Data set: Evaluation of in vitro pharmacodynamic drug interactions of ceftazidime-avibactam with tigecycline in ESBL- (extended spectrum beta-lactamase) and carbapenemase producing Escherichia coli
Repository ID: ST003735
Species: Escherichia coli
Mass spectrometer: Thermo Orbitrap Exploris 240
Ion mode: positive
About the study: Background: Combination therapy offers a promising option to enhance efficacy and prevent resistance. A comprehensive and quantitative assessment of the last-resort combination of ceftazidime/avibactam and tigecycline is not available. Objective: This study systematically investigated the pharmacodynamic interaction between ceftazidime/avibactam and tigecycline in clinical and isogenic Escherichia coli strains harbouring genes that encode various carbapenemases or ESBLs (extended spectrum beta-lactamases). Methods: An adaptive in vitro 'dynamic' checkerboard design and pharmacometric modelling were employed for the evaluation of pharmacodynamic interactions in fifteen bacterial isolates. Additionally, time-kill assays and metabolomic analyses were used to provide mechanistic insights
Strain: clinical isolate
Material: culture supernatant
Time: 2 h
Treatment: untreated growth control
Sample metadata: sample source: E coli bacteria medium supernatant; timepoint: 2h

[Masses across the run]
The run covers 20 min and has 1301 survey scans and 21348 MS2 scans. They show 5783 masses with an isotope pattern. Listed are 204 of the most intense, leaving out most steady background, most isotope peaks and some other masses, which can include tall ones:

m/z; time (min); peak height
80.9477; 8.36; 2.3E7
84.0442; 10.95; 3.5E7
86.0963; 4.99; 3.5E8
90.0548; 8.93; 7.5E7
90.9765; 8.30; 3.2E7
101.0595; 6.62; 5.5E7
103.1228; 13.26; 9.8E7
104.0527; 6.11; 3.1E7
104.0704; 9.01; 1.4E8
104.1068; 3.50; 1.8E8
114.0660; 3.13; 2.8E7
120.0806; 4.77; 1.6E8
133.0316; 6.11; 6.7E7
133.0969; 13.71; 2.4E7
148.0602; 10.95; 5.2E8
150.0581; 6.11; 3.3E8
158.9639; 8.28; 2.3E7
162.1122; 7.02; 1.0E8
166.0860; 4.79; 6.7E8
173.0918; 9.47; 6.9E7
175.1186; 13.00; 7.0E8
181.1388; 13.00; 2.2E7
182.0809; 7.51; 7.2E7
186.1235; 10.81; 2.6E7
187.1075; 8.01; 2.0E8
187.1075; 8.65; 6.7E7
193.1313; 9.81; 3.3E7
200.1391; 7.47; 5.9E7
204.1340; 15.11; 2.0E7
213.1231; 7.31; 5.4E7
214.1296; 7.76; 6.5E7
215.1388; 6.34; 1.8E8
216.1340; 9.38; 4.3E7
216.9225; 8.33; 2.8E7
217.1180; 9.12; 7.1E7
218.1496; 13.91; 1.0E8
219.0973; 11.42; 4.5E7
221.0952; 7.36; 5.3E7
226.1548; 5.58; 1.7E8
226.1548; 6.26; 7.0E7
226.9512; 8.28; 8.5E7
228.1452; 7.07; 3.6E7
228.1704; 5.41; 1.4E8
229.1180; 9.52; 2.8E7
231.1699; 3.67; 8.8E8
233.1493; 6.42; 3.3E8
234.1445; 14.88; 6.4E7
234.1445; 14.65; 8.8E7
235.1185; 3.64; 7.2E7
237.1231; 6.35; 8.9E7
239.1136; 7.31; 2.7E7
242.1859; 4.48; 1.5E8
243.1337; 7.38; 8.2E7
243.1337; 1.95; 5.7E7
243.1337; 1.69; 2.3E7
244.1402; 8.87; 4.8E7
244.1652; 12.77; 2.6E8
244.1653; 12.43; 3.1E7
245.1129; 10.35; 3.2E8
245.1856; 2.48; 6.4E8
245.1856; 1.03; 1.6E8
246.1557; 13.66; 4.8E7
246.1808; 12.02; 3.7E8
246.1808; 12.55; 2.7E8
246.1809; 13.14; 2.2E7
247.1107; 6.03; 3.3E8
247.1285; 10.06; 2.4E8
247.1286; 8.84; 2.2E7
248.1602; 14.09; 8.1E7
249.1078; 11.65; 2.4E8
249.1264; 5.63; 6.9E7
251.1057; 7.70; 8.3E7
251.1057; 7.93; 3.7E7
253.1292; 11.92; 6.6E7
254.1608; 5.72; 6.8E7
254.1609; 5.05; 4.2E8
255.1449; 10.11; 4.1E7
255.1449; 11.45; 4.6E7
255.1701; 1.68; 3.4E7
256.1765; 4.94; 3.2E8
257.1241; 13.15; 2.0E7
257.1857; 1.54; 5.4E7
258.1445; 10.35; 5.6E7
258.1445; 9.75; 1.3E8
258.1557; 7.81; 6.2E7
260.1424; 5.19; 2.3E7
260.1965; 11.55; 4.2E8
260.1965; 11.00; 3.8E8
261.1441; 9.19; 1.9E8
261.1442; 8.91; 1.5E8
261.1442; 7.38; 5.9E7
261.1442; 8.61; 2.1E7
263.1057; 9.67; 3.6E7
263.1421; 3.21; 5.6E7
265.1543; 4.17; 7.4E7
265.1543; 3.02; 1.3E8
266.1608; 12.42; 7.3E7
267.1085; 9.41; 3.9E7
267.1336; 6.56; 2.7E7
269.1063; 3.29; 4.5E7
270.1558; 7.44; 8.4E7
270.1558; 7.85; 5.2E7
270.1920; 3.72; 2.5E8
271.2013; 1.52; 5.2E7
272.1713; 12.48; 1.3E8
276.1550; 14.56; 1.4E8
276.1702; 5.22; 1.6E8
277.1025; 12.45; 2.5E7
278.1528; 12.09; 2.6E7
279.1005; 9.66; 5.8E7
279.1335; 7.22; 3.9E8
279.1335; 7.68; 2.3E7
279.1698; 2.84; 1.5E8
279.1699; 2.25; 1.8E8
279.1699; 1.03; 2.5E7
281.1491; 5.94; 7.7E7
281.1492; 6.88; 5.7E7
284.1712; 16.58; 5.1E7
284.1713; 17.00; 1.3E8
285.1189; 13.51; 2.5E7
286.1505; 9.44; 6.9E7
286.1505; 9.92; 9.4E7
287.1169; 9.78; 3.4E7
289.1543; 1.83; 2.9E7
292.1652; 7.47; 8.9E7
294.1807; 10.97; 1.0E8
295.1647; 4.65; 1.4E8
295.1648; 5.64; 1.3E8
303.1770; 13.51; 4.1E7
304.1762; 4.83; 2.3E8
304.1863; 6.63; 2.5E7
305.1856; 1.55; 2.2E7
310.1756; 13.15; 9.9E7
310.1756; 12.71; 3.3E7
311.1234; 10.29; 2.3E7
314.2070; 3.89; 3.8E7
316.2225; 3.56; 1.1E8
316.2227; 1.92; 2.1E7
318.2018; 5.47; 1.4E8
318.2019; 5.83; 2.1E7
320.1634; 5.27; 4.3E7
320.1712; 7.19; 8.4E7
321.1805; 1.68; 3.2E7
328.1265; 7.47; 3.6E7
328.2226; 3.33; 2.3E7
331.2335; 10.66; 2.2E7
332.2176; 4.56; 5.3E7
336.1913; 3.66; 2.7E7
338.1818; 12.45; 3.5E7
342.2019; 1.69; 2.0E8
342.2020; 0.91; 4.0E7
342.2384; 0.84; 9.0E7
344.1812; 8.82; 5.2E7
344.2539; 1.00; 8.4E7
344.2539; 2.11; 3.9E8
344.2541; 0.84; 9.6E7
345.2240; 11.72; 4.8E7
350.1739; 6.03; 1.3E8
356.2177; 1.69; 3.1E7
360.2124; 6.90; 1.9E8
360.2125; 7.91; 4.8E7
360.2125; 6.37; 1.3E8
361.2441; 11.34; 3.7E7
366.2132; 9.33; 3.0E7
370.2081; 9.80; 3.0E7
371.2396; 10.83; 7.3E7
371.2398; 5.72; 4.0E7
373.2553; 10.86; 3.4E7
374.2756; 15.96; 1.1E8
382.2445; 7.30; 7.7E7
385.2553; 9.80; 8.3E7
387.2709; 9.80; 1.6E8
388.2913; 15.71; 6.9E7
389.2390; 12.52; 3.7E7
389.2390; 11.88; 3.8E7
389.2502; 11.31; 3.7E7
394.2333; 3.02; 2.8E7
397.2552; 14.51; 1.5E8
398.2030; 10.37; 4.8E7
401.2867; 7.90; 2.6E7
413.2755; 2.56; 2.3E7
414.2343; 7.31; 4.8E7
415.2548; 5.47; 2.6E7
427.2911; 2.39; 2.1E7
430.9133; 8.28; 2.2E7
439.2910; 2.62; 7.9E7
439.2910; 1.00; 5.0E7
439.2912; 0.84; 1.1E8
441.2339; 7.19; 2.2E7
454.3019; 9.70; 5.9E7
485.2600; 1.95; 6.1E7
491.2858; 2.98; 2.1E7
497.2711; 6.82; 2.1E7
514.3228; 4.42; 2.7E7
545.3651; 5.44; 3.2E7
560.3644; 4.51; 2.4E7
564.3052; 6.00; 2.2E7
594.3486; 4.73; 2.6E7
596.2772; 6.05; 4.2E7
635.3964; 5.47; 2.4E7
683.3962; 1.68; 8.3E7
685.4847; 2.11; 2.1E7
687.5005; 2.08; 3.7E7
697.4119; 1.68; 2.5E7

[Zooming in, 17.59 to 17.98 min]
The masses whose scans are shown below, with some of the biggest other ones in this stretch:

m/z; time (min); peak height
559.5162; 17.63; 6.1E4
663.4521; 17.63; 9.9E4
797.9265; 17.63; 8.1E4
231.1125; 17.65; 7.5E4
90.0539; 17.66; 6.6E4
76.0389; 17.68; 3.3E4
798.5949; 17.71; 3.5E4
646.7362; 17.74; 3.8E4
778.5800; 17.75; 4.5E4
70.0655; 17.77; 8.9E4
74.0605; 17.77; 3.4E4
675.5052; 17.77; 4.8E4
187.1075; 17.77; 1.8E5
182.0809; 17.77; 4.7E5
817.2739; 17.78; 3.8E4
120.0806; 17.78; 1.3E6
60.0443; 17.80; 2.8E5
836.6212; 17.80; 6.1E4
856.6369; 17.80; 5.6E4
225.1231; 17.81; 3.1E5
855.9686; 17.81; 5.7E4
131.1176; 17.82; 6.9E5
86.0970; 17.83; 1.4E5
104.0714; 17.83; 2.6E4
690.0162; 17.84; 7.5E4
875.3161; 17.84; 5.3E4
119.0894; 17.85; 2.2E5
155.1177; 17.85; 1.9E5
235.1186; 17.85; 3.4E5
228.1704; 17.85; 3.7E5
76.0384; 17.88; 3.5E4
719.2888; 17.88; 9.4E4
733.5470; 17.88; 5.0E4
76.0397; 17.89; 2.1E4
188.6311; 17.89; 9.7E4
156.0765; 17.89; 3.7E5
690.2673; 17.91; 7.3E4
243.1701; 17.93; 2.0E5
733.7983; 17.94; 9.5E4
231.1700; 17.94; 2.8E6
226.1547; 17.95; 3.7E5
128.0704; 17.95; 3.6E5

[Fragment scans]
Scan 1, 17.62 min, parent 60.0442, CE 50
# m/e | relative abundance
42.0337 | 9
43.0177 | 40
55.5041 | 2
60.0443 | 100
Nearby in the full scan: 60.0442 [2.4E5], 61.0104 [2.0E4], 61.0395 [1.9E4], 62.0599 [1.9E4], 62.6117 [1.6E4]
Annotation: Likely Acetamide, CC(N)=O (C2H5NO, [M+H]+). Class: Carboximidic acids and derivatives.
Annotated peaks: 42.0337: C2H4N+ (loss of H2O); 43.0177: C2H3O+ (loss of NH3); 60.0443: precursor
Candidates for C2H5NO [M+H]+, with the chance of each: 0.81 Acetamide, CC(N)=O; 0.19 other

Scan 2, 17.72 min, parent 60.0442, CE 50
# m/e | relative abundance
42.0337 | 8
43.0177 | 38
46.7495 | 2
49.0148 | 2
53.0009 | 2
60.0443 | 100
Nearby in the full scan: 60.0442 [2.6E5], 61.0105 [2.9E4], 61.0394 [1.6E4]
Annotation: Likely Acetamide, CC(N)=O (C2H5NO, [M+H]+). Class: Carboximidic acids and derivatives.
Annotated peaks: 42.0337: C2H4N+ (loss of H2O); 43.0177: C2H3O+ (loss of NH3); 60.0443: precursor
Candidates for C2H5NO [M+H]+, with the chance of each: 0.81 Acetamide, CC(N)=O; 0.19 other

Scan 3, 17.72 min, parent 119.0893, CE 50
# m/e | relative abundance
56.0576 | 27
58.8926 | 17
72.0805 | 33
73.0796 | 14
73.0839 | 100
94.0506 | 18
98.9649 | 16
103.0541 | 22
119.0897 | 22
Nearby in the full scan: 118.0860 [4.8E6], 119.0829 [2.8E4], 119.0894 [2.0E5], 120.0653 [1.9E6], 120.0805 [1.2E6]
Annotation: Mass differences fit CH2O2 to 73.0839. No confident formula. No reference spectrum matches.

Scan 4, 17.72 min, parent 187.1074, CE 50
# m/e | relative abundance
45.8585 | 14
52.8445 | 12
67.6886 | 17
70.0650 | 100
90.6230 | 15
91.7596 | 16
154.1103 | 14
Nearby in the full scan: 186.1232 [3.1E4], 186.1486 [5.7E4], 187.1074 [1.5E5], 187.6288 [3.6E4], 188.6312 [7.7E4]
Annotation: The ion is C8H15N2O3+. A better scan would help confirm this.
Annotated peaks: 70.0650: C4H8N+ (loss of C4H7NO3)
Candidates for C8H14N2O3 [M+H]+, with the chance of each: 0.11 Alanyl-proline, CC(N)C(=O)N1CCCC1C(=O)O; 0.06 Methyl prolylglycinate, COC(=O)CNC(=O)C1CCCN1; 0.83 other

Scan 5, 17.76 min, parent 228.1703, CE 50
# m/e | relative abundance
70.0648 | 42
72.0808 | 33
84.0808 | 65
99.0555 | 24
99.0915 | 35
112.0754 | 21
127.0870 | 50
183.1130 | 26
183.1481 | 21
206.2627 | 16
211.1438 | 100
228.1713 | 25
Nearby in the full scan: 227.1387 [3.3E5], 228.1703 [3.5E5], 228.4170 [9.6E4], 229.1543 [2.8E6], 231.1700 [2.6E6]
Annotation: The ion is C11H22N3O2+.
Annotated peaks: 70.0648: C4H8N+ (loss of C7H14N2O2); 72.0808: C4H10N+ (loss of C7H12N2O2); 84.0808: C5H10N+ (loss of C6H12N2O2); 99.0555: C4H7N2O+ (loss of C7H15NO); 99.0915: C5H11N2+ (loss of C6H11NO2); 112.0754: C6H10NO+ (loss of C5H12N2O); 127.0870: C6H11N2O+ (loss of C5H11NO); 183.1130: C9H15N2O2+ (loss of C2H7N); 183.1481: C10H19N2O+ (loss of CH3NO); 211.1438: C11H19N2O2+ (loss of NH3); 228.1713: precursor

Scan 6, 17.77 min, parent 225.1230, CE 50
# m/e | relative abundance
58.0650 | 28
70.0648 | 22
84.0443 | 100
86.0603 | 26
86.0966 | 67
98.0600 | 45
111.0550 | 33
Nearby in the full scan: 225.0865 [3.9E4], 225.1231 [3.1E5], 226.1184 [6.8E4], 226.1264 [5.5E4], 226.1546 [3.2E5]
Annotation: The ion is C11H17N2O3+.
Annotated peaks: 58.0650: C3H8N+ (loss of C8H9NO3); 70.0648: C4H8N+ (loss of C7H9NO3); 84.0443: C4H6NO+ (loss of C7H11NO2); 86.0603: C4H8NO+ (loss of C7H9NO2); 86.0966: C5H12N+ (loss of C6H5NO3); 98.0600: C5H8NO+ (loss of C6H9NO2); 111.0550: C5H7N2O+ (loss of C6H10O2)

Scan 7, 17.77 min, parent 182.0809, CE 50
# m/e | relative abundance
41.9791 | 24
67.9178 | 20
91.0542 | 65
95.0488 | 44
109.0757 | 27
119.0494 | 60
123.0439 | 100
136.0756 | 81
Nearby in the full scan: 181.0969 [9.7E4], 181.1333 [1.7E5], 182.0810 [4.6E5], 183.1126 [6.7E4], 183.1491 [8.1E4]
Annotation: Tyrosine, C9H11NO3, [M+H]+, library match (level 2). SMILES NC(Cc1ccc(O)cc1)C(=O)O.
Annotated peaks: 91.0542: C7H7+ benzyl/tropylium; 95.0488: C6H7O+ (*c1ccc(O)cc1); 119.0494: C8H7O+ (loss of CH5NO2); 123.0439: C7H7O2+ (loss of C2H5NO); 136.0756: C8H10NO+ tyrosine immonium

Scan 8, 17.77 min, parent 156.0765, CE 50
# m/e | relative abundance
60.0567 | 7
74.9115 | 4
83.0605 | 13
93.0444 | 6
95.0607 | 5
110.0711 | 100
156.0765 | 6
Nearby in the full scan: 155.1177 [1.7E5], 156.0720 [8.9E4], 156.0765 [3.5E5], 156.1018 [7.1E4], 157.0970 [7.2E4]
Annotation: The ion is C6H10N3O2+. Class: Carboxylic acids and derivatives.
Annotated peaks: 83.0605: C4H7N2+ (loss of C2H3NO2); 93.0444: C5H5N2+ (loss of CH5NO2); 95.0607: C5H7N2+ (loss of CH3NO2); 110.0711: C5H8N3+ (loss of CH2O2); 156.0765: precursor

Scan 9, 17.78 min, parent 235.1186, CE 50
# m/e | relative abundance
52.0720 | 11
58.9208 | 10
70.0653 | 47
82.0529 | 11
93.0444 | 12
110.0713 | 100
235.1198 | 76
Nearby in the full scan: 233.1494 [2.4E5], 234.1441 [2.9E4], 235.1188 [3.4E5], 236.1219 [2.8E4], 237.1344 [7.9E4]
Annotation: The ion is C11H15N4O2+. Class: Carboxylic acids and derivatives.
Annotated peaks: 70.0653: C4H8N+ (loss of C7H7N3O2); 93.0444: C5H5N2+ (loss of C6H10N2O2); 110.0713: C5H8N3+ (loss of C6H7NO2); 235.1198: precursor

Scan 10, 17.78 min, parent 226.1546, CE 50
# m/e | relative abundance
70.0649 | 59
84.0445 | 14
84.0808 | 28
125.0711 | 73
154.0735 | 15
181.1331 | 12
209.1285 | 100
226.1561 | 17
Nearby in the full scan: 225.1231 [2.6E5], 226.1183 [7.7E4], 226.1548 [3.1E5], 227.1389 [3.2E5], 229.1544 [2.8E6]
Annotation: C11H20N3O2+; most likely C11H19N3O2 as [M+H]+. No structure assigned. Class: Carboxylic acids and derivatives.
Annotated peaks: 70.0649: C4H8N+ (loss of C7H12N2O2); 84.0445: C4H6NO+ (loss of C7H14N2O); 84.0808: C5H10N+ (loss of C6H10N2O2); 125.0711: C6H9N2O+ (loss of C5H11NO); 154.0735: C7H10N2O2+•; 181.1331: C10H17N2O+ (loss of CH3NO); 209.1285: C11H17N2O2+ (loss of NH3); 226.1561: precursor

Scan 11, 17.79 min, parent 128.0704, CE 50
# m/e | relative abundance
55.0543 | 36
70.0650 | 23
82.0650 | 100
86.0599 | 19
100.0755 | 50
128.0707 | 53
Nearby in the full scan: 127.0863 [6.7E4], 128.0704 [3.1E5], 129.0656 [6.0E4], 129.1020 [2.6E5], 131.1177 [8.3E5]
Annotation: C6H10NO2+; most likely C6H9NO2 as [M+H]+. No structure assigned.
Annotated peaks: 55.0543: C4H7+ (loss of C2H3NO2); 70.0650: C4H8N+ (loss of C2H2O2); 82.0650: C5H8N+ (loss of CH2O2); 86.0599: C4H8NO+ (loss of C2H2O); 100.0755: C5H10NO+ (loss of CO); 128.0707: precursor

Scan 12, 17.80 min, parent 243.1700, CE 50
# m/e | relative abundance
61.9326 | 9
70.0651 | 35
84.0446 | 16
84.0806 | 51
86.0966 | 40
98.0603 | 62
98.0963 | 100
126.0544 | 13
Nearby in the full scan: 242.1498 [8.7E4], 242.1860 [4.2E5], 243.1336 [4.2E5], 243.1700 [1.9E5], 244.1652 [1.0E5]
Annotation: The ion is C12H23N2O3+.
Annotated peaks: 70.0651: C4H8N+ (loss of C8H15NO3); 84.0446: C4H6NO+ (loss of C8H17NO2); 84.0806: C5H10N+ (loss of C7H13NO3); 86.0966: C5H12N+ (loss of C7H11NO3); 98.0603: C5H8NO+ (loss of C7H15NO2); 98.0963: C6H12N+ (loss of C6H11NO3); 126.0544: C6H8NO2+ (loss of C6H15NO)

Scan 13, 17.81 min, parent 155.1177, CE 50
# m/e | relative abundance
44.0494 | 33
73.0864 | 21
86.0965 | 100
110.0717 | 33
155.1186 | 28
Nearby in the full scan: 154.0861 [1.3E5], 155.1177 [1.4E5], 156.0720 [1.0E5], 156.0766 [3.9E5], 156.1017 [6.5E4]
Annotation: The ion is C8H15N2O+.
Annotated peaks: 44.0494: C2H6N+ (loss of C6H9NO); 86.0965: C5H12N+ (loss of C3H3NO); 155.1186: precursor

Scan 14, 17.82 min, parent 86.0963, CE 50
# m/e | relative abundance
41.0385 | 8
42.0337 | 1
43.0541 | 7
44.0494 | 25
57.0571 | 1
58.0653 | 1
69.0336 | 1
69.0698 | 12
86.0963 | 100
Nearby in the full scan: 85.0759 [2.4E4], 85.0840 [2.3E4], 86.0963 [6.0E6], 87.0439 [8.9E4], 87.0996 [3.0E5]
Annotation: The ion is C5H12N+. May be an in-source fragment.
Annotated peaks: 41.0385: C3H5+ (loss of C2H7N); 42.0337: C2H4N+ (loss of C3H8); 43.0541: C3H7+ (loss of C2H5N); 44.0494: C2H6N+ (loss of C3H6); 69.0698: C5H9+ (loss of NH3); 86.0963: precursor

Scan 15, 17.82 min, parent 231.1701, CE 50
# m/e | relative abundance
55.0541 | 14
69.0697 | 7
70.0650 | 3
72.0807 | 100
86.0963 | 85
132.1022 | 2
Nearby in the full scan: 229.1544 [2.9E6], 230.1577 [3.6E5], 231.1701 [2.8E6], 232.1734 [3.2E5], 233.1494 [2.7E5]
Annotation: [M+H]+, C11H22N2O3, CCC(C)C(NC(=O)C(N)C(C)C)C(=O)O, ValylIsoleucine [level 2] Isomers are not excluded. (Carboxylic acids and derivatives).
Annotated peaks: 55.0541: C4H7+ (loss of C7H16N2O3); 70.0650: C4H8N+ (loss of C7H15NO3); 72.0807: C4H10N+ (loss of C7H13NO3); 86.0963: C5H12N+ (loss of C6H11NO3); 132.1022: C6H14NO2+ (loss of C5H9NO)

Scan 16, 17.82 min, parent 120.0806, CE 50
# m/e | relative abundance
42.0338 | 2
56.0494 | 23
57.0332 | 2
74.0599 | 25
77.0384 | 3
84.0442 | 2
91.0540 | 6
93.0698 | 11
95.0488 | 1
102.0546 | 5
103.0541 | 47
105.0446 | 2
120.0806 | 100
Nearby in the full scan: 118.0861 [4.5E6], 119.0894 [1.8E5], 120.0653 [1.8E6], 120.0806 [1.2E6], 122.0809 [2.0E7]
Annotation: The ion is C8H10N+. May be an in-source fragment.
Annotated peaks: 56.0494: C3H6N+ (loss of C5H4); 77.0384: C6H5+ (loss of C2H5N); 91.0540: C7H7+ (loss of CH3N); 93.0698: C7H9+ (loss of HCN); 103.0541: C8H7+ (loss of NH3); 120.0806: precursor

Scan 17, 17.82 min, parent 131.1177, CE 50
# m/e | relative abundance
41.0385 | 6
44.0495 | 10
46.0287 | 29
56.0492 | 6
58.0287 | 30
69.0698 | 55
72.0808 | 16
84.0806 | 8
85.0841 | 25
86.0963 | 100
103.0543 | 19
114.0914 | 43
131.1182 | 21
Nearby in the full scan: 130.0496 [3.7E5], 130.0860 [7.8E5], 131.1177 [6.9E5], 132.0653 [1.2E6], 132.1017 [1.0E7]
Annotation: Level 3: related to the [M+H]+ ion of C3 1 N-Acyl Cadaverine, C=CC(=O)NCCCCCN, with -C2H2 (-26.0157 Da). So [M+H]+ of C6H14N2O. The formula is firmer than the structure.
Annotated peaks: 46.0287: CH4NO+ (loss of C5H11N); 58.0287: C2H4NO+ (loss of C4H11N); 69.0698: C5H9+ (loss of CH6N2O); 72.0808: C4H10N+ (loss of C2H5NO); 84.0806: C5H10N+ (loss of CH5NO); 86.0963: C5H12N+ (loss of CH3NO); 114.0914: C6H12NO+ (loss of NH3); 131.1182: precursor

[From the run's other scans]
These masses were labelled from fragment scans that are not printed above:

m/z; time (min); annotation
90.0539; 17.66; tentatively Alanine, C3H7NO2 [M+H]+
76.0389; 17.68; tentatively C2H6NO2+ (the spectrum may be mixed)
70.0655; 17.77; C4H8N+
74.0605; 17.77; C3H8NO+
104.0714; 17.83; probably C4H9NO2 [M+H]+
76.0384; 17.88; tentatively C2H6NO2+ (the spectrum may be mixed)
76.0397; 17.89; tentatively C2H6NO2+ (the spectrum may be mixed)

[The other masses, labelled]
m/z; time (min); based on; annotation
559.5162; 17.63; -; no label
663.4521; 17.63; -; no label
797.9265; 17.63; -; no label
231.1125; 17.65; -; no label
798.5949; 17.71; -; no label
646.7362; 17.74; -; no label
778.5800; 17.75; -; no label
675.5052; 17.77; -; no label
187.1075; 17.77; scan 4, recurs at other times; probably C8H15N2O3+ (perhaps background, or a peak's tail)
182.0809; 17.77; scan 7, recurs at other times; putatively Tyrosine, C9H11NO3 [M+H]+ (perhaps background, or a peak's tail)
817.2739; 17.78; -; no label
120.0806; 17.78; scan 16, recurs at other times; C8H10N+ (perhaps background, or a peak's tail)
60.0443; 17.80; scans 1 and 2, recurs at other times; likely Acetamide, C2H5NO [M+H]+ (perhaps background, or a peak's tail)
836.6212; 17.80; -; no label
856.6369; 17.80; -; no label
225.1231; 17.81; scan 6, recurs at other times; C11H17N2O3+ (perhaps background, or a peak's tail)
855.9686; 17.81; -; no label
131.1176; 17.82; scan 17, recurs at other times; probably C6H14N2O [M+H]+ (perhaps background, or a peak's tail)
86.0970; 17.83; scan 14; C5H12N+
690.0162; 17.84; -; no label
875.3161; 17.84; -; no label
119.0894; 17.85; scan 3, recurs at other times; no label (perhaps background, or a peak's tail)
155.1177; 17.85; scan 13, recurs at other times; C8H15N2O+ (perhaps background, or a peak's tail)
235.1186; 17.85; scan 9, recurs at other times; C11H15N4O2+ (perhaps background, or a peak's tail)
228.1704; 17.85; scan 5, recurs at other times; C11H22N3O2+ (perhaps background, or a peak's tail)
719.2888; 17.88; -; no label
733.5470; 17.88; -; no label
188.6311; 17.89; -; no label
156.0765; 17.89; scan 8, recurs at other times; C6H10N3O2+ (perhaps background, or a peak's tail)
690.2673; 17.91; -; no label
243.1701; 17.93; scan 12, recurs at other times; C12H23N2O3+ (perhaps background, or a peak's tail)
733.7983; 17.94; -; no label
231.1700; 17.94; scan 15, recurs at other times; putatively ValylIsoleucine or an isomer, C11H22N2O3 [M+H]+ (perhaps background, or a peak's tail)
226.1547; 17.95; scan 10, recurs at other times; probably C11H19N3O2 [M+H]+ (perhaps background, or a peak's tail)
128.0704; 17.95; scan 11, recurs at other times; probably C6H9NO2 [M+H]+ (perhaps background, or a peak's tail)